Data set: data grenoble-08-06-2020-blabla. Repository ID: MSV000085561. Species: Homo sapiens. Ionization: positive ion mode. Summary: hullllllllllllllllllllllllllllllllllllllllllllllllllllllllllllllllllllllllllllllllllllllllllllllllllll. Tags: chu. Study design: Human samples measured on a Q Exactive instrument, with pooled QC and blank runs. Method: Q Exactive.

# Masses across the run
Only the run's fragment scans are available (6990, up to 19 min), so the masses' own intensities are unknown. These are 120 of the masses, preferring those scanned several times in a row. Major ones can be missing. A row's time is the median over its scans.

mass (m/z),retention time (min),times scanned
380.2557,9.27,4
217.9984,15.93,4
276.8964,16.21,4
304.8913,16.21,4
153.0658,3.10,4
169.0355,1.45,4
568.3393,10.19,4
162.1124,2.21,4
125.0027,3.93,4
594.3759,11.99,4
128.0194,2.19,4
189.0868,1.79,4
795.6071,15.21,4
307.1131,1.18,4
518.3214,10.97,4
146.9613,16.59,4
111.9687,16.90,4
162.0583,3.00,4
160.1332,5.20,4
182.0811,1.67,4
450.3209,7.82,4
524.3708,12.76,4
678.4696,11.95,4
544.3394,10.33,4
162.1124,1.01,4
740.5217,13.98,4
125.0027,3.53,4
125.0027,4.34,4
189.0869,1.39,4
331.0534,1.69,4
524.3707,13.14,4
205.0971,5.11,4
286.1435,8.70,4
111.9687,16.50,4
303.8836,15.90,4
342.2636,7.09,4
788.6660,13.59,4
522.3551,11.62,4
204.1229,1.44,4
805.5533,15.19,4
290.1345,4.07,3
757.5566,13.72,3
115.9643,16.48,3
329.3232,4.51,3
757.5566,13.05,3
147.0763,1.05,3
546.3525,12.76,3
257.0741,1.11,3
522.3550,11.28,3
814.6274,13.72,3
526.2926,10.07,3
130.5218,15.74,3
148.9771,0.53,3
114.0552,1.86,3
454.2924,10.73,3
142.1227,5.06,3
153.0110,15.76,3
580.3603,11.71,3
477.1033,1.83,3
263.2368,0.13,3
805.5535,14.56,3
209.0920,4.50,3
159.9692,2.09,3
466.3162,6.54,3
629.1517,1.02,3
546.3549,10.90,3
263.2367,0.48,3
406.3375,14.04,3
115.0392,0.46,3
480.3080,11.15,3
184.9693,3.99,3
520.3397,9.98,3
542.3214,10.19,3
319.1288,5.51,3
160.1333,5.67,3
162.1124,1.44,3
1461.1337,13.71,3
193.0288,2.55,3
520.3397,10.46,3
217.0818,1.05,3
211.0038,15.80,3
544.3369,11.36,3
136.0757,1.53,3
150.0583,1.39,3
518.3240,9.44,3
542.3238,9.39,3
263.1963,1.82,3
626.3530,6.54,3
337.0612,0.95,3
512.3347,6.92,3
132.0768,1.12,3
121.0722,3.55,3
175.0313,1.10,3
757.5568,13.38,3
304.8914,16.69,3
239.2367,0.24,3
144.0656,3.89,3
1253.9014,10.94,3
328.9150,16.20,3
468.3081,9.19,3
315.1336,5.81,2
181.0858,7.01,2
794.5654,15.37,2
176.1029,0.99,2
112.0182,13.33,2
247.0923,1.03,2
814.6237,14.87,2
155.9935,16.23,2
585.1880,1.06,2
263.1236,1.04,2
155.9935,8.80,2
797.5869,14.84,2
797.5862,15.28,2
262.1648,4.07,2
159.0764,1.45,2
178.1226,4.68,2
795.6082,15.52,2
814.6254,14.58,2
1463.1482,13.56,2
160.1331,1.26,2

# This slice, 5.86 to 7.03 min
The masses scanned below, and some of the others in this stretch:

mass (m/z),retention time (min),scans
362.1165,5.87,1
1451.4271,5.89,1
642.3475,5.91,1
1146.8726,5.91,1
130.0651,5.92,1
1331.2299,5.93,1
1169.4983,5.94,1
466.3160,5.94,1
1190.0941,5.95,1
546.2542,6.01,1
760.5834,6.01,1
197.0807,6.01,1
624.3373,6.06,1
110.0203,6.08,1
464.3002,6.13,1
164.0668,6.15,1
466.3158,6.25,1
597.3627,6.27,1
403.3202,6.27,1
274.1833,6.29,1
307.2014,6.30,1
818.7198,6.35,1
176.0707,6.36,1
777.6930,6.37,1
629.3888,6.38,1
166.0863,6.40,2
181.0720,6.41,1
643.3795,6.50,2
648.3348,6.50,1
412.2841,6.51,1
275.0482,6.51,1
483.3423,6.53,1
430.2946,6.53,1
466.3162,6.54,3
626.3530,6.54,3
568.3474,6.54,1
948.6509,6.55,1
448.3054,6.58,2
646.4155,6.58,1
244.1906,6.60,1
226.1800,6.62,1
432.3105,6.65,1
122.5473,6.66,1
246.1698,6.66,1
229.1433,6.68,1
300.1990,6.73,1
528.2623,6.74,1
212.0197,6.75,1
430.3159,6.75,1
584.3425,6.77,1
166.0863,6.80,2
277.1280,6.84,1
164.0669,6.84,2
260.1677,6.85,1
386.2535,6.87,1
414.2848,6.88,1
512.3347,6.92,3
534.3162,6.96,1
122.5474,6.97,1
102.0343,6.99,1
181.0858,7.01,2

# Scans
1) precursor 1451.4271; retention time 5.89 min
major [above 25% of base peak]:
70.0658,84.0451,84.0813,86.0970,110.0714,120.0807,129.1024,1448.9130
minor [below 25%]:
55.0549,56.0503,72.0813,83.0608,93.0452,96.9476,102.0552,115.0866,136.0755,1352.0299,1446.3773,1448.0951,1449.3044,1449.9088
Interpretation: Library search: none. No formula scored well. By mass alone: 129.1024 C6H13N2O+, 120.0807 C8H10N+, 86.0970 C5H12N+, 84.0813 C5H10N+, 70.0658 C4H8N+.

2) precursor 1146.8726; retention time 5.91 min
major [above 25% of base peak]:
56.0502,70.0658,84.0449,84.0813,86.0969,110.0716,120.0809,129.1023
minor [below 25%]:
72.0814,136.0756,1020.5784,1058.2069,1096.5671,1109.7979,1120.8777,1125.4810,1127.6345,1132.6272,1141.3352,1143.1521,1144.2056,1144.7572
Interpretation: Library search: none. No formula scored well. By mass alone: 129.1023 C6H13N2O+, 120.0809 C8H10N+, 84.0813 C5H10N+, 84.0449 C4H6NO+, 70.0658 C4H8N+.

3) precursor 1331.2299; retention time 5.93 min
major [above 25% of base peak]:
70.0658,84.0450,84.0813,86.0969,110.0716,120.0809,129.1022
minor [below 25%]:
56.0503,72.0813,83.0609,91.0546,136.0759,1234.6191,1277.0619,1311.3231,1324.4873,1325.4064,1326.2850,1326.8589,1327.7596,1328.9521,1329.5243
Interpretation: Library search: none. No formula scored well. By mass alone: 120.0809 C8H10N+, 110.0716 C5H8N3+, 86.0969 C5H12N+, 84.0813 C5H10N+, 70.0658 C4H8N+.

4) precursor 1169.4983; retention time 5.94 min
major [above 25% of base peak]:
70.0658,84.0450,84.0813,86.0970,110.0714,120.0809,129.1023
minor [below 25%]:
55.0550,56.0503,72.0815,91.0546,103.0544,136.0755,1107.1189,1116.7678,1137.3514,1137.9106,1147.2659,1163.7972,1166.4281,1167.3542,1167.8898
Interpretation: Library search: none. No formula scored well. By mass alone: 120.0809 C8H10N+, 86.0970 C5H12N+, 84.0813 C5H10N+, 84.0450 C4H6NO+, 70.0658 C4H8N+.

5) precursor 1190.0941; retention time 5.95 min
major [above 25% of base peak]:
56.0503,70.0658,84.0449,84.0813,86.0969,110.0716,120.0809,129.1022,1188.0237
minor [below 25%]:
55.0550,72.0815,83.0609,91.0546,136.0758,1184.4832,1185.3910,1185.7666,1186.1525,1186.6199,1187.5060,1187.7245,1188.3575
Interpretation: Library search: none. No formula scored well. By mass alone: 129.1022 C6H13N2O+, 120.0809 C8H10N+, 86.0969 C5H12N+, 84.0813 C5H10N+, 70.0658 C4H8N+.

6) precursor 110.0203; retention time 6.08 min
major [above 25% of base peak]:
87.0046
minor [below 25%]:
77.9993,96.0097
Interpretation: Reads as inorganic or metal-containing ion. (p = 0.92)

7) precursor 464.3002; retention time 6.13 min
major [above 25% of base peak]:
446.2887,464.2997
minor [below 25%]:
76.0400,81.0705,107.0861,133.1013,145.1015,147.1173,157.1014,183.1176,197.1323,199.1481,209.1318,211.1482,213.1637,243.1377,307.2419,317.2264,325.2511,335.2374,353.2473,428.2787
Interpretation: Assigned ions: 335.2374 C24H31O+, 243.1377 C16H19O2+. C26H42NO6+; most likely C26H41NO6 as [M+H]+. No structure assigned. (p = 0.93).
Possible structures for C26H41NO6 [M+H]+ (probability):
CC(CCC(=O)NCC(=O)O)C1CCC2C3C(O)CC4CC(O)CCC4(C)C3CC(=O)C12C (in silico) (10%)
none of these (90%)

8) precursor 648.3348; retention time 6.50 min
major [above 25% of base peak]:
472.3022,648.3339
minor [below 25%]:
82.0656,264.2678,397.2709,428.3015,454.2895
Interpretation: C32H51NNaO11+; most likely C32H51NO11 as [M+Na]+. No structure assigned. (p = 0.94). Likely class: Steroids and steroid derivatives.
Possible structures for C32H51NO11 [M+Na]+ (probability):
Glycochenodeoxycholic acid 3-glucuronide, CC(CCC(=O)NCC(=O)O)C1CCC2C3C(O)CC4CC(OC5OC(C(=O)O)C(O)C(O)C5O)CCC4(C)C3CCC12C (9%)
CC(CCC(=O)NCC(=O)O)C1CCC2C3CCC4CC(OC5OC(C(=O)O)C(O)C(O)C5O)CCC4(C)C3CC(O)C12C (in silico) (8%)
none of these (83%)

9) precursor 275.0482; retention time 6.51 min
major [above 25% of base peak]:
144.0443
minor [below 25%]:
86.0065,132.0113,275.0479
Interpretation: C13H11N2O3S+; most likely C13H10N2O3S as [M+H]+. No structure assigned. (p = 0.98).
Possible structures for C13H10N2O3S [M+H]+ (probability):
Indolokine A4, O=C(C1=NC(C(=O)O)CS1)c1c[nH]c2ccccc12 (49%)
none of these (51%)

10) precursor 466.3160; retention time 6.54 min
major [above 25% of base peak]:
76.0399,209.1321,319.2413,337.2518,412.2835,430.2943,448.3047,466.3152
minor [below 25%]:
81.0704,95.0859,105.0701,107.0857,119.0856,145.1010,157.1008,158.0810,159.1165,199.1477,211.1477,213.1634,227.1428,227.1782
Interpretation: Peaks explained: 227.1428 C16H19O+, 213.1634 C16H21+, 209.1321 C16H17+, 158.0810 C7H12NO3+, 105.0701 C8H9+, 76.0399 C2H6NO2+. Neutral formula C26H43NO6 ([M+H]+); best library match glycocholic acid, SMILES CC(CCC(=O)NCC(=O)O)C1CCC2C3C(O)CC4CC(O)CCC4(C)C3CC(O)C12C.

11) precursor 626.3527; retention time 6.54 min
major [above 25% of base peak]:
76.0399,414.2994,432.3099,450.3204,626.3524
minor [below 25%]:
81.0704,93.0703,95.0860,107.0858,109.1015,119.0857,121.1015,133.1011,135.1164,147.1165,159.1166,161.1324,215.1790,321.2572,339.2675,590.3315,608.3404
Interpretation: Appears at about the same time as scan 8, and together they fit one molecule, C32H51NO11, as [M+Na]+ there and [M+H]+ here. Peaks explained: 107.0858 C8H11+, 76.0399 C2H6NO2+. [M+H]+ of C32H51NO11; a weak lead is Glycochenodeoxycholic acid 3-glucuronide, CC(CCC(=O)NCC(=O)O)C1CCC2C3C(O)CC4CC(OC5OC(C(=O)O)C(O)C(O)C5O)CCC4(C)C3CCC12C or something close to it. (p = 0.52).
Possible structures for C32H51NO11 [M+H]+ (probability):
Glycochenodeoxycholic acid 3-glucuronide, CC(CCC(=O)NCC(=O)O)C1CCC2C3C(O)CC4CC(OC5OC(C(=O)O)C(O)C(O)C5O)CCC4(C)C3CCC12C (30%)
CC(CCC(=O)NCC(=O)O)C1CCC2C3CCC4CC(OC5OC(C(=O)O)C(O)C(O)C5O)CCC4(C)C3CC(O)C12C (in silico) (4%)
none of these (66%)

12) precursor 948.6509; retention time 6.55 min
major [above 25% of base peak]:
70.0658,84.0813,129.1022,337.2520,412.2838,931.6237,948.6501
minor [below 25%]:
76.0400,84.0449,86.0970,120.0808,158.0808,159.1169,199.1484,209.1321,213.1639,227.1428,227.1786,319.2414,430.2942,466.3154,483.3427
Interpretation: [2M+NH4]+ of C26H43NO6, probably glycocholic acid, CC(CCC(=O)NCC(=O)O)C1CCC2C3C(O)CC4CC(O)CCC4(C)C3CC(O)C12C. (p = 0.72) Likely class: Steroids and steroid derivatives. Another ion of the same compound would help confirm this.

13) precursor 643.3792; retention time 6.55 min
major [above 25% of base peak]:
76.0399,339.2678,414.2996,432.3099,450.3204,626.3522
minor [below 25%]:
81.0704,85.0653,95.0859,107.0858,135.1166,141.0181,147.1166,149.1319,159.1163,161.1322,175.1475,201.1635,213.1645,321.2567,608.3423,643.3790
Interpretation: Elutes with scan 11, and the two masses fit one molecule, C32H51NO11, as [M+H]+ there and [M+NH4]+ here. So this ion is probably C32H55N2O11+.
Possible structures for C32H51NO11 [M+NH4]+ (probability):
Glycochenodeoxycholic acid 3-glucuronide, CC(CCC(=O)NCC(=O)O)C1CCC2C3C(O)CC4CC(OC5OC(C(=O)O)C(O)C(O)C5O)CCC4(C)C3CCC12C (18%)
none of these (82%)

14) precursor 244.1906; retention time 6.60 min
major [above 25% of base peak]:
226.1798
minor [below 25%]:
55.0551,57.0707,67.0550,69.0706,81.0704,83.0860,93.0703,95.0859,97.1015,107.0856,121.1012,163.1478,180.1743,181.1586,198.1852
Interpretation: C13H26NO3+; most likely C13H25NO3 as [M+H]+. No structure assigned.

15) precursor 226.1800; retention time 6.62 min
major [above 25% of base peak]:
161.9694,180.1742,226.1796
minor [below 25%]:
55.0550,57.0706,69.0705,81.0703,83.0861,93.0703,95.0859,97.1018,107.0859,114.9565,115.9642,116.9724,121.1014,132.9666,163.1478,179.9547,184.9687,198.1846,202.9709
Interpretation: Appears at about the same time as scan 14, and together they fit one molecule, C13H25NO3, as [M+H]+ there and [M+H-H2O]+ here. The ion is then C13H24NO2+.

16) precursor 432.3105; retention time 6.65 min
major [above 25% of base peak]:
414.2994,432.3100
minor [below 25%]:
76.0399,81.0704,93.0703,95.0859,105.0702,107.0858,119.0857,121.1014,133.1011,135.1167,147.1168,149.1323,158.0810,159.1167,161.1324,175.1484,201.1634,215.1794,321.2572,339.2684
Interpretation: Fragments: 339.2684 C24H35O+, 107.0858 C8H11+, 81.0704 C6H9+, 76.0399 C2H6NO2+. Glycoursodeoxycholic acid, C26H43NO5, [M+H-H2O]+, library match (level 2). SMILES CC(CCC(=O)NCC(=O)O)C1CCC2C3C(O)CC4CC(O)CCC4(C)C3CCC12C Isomers are not excluded.

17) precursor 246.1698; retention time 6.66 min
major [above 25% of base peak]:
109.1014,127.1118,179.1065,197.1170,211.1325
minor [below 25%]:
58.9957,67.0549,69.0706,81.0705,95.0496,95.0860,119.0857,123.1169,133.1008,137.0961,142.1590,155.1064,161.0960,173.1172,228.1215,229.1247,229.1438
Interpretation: C12H24NO4+; most likely C12H20O4 as [M+NH4]+. No structure assigned. (p = 0.97) Likely class: Keto acids and derivatives.

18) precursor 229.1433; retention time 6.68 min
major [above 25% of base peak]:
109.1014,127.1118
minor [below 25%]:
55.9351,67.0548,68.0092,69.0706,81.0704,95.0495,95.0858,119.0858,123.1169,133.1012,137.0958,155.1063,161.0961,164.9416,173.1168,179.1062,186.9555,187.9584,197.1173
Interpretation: Appears at about the same time as scan 17, and the two masses fit one molecule, C12H20O4, as [M+NH4]+ there and [M+H]+ here. The ion is then C12H21O4+.

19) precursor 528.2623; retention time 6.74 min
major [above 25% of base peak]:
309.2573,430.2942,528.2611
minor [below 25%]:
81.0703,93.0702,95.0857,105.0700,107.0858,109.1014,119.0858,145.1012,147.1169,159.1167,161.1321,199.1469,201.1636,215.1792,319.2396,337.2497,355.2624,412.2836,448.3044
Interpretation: Tentative composition C26H42NO8S+.

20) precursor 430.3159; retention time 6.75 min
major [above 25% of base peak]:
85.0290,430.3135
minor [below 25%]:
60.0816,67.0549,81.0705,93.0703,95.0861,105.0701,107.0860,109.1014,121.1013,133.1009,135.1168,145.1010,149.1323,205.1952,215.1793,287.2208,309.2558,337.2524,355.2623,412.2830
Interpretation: Assigned ions: 85.0290 C4H5O2+, 60.0816 C3H10N+. CAR 16:1;O2, C23H43NO6, [M+H]+; acylcarnitine by its class-specific fragments. The places of the oxygens and of any double bond are not determined.

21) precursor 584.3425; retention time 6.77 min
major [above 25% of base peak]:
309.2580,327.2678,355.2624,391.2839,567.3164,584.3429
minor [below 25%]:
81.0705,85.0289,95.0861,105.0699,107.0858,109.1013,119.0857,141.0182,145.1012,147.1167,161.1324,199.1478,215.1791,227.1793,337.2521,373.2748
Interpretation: C30H50NO10+; most likely C30H46O10 as [M+NH4]+. No structure assigned. (p = 0.96).
Possible structures for C30H46O10 [M+NH4]+ (probability):
CC(CCC(=O)O)C1CCC2C3CCC4CC(OC(=O)C(O)C(O)C(O)C(O)C=O)CCC4(C)C3CC(=O)C12C (in silico) (10%)
CC(CCC(=O)O)C1CCC2C3CCC4CC(OC5OC(C(=O)O)C(O)C(O)C5O)CCC4(C)C3CC(=O)C12C (in silico) (5%)
none of these (85%)

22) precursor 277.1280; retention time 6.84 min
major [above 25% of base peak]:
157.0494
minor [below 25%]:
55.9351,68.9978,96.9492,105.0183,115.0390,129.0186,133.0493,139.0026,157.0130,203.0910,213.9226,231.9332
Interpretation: Best structure, with high confidence: Triethyl citrate, CCOC(=O)CC(O)(CC(=O)OCC)C(=O)OCC (C12H20O7, [M+H]+). (p = 0.91).
Possible structures for C12H20O7 [M+H]+ (probability):
Triethyl citrate, CCOC(=O)CC(O)(CC(=O)OCC)C(=O)OCC (91%)
none of these (9%)

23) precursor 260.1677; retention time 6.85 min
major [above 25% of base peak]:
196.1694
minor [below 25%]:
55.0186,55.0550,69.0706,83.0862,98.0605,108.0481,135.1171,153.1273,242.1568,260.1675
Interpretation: Fragment formulas: 196.1694 C12H22NO+, 69.0706 C5H9+. C13H26NO2S+; most likely C13H25NO2S as [M+H]+. No structure assigned. (p = 0.97)

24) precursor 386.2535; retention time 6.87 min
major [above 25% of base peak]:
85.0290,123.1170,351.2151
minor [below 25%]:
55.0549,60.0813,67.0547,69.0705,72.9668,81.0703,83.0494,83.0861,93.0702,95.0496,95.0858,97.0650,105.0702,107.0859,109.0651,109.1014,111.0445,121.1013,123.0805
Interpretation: acylcarnitine; CAR 13:2;O2; C20H35NO6; [M+H]+. Only the carbons, unsaturation and extra oxygens of the chain are known.

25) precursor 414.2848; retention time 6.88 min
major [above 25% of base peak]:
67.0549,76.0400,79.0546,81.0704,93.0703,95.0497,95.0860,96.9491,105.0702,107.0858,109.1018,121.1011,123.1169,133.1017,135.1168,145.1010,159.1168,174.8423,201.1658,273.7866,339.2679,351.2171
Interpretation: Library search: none. Ranked ion formulas (unconfirmed): C22H40NO6+ 0.68. Assuming C22H40NO6+: fragments: 123.1169 C9H15+, 95.0860 C7H11+, 93.0703 C7H9+, 76.0400 C2H6NO2+.

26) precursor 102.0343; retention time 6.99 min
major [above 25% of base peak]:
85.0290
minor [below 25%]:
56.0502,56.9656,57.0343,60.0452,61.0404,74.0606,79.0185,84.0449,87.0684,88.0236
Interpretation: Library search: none. No formula scored well.

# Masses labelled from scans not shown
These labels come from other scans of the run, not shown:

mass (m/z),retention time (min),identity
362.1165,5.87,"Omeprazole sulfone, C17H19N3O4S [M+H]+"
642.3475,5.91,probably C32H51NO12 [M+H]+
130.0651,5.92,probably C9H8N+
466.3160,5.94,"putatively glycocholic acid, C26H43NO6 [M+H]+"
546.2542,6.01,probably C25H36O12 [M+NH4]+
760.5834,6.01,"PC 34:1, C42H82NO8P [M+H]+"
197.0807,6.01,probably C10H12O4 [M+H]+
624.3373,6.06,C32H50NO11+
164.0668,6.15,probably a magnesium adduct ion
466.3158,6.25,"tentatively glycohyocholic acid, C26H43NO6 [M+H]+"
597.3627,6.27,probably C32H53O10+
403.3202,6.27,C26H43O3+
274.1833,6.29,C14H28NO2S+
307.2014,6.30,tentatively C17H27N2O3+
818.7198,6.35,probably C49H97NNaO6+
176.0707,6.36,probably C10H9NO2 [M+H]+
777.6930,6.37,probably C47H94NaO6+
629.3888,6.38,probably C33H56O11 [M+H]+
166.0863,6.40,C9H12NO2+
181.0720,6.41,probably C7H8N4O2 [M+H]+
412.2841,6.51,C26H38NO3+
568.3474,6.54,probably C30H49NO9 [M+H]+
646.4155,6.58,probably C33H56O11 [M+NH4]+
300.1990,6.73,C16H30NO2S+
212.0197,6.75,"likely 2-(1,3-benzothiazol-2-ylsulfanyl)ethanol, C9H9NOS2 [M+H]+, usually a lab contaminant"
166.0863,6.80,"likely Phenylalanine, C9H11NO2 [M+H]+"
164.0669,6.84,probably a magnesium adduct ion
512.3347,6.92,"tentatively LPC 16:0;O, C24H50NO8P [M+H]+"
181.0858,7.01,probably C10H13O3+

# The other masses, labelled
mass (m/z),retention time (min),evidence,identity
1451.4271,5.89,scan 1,no label
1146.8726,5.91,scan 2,no label
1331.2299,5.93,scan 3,no label
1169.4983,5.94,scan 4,no label
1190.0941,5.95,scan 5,no label
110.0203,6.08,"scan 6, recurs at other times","probably an inorganic or metal-containing ion (perhaps background, or a peak's tail)"
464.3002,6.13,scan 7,probably C26H41NO6 [M+H]+
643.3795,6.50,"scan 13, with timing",probably [M+NH4]+ of the molecule that gives 626.3530 (tentatively Glycochenodeoxycholic acid 3-glucuronide or an isomer)
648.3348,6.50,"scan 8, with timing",probably [M+Na]+ of the molecule that gives 626.3530 (tentatively Glycochenodeoxycholic acid 3-glucuronide or an isomer)
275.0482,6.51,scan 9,probably C13H10N2O3S [M+H]+
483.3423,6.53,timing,probably [M+NH4]+ of the molecule that gives 466.3162 (putatively glycocholic acid)
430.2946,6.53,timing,probably [M+H-2H2O]+ of the molecule that gives 466.3162 (putatively glycocholic acid)
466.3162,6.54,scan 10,"putatively glycocholic acid, C26H43NO6 [M+H]+"
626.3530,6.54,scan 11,"tentatively Glycochenodeoxycholic acid 3-glucuronide or an isomer, C32H51NO11 [M+H]+"
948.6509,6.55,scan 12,"likely glycocholic acid, C26H43NO6 [2M+NH4]+"
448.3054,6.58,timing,probably [M+H-H2O]+ of the molecule that gives 466.3162 (putatively glycocholic acid)
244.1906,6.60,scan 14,probably C13H25NO3 [M+H]+
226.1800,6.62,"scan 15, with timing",probably [M+H-H2O]+ of the molecule that gives 244.1906 (C13H25NO3)
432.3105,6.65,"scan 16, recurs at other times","putatively Glycoursodeoxycholic acid, C26H43NO5 [M+H-H2O]+ (perhaps background, or a peak's tail)"
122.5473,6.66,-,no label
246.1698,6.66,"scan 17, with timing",probably [M+NH4]+ of the molecule that gives 229.1433 (C12H20O4)
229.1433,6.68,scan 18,probably C12H20O4 [M+H]+
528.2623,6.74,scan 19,tentatively C26H42NO8S+
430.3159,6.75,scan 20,"CAR 16:1;O2, C23H43NO6 [M+H]+"
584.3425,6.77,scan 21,probably C30H46O10 [M+NH4]+
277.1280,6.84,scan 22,"Triethyl citrate, C12H20O7 [M+H]+, usually a lab contaminant"
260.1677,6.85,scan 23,probably C13H25NO2S [M+H]+
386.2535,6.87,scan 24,"CAR 13:2;O2, C20H35NO6 [M+H]+"
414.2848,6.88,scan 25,no label
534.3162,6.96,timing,probably [M+Na]+ of the molecule that gives 512.3347 (tentatively LPC 16:0;O)
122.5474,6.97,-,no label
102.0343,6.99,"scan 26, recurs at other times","no label (perhaps background, or a peak's tail)"

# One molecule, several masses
- At 6.54 min, 4 masses probably come from one molecule, putatively glycocholic acid (C26H43NO6): 466.3162 [M+H]+, 483.3423 [M+NH4]+, 448.3054 [M+H-H2O]+ and 430.2946 [M+H-2H2O]+.
- At 6.54 min, 3 masses probably come from one molecule, tentatively Glycochenodeoxycholic acid 3-glucuronide or an isomer (C32H51NO11): 626.3530 [M+H]+, 648.3348 [M+Na]+ and 643.3795 [M+NH4]+.
- At 6.60 min, 2 masses probably come from one molecule, C13H25NO3: 244.1906 [M+H]+ and 226.1800 [M+H-H2O]+.
- At 6.68 min, 2 masses probably come from one molecule, C12H20O4: 229.1433 [M+H]+ and 246.1698 [M+NH4]+.
- At 6.92 min, 2 masses probably come from one molecule, tentatively LPC 16:0;O (C24H50NO8P): 512.3347 [M+H]+ and 534.3162 [M+Na]+.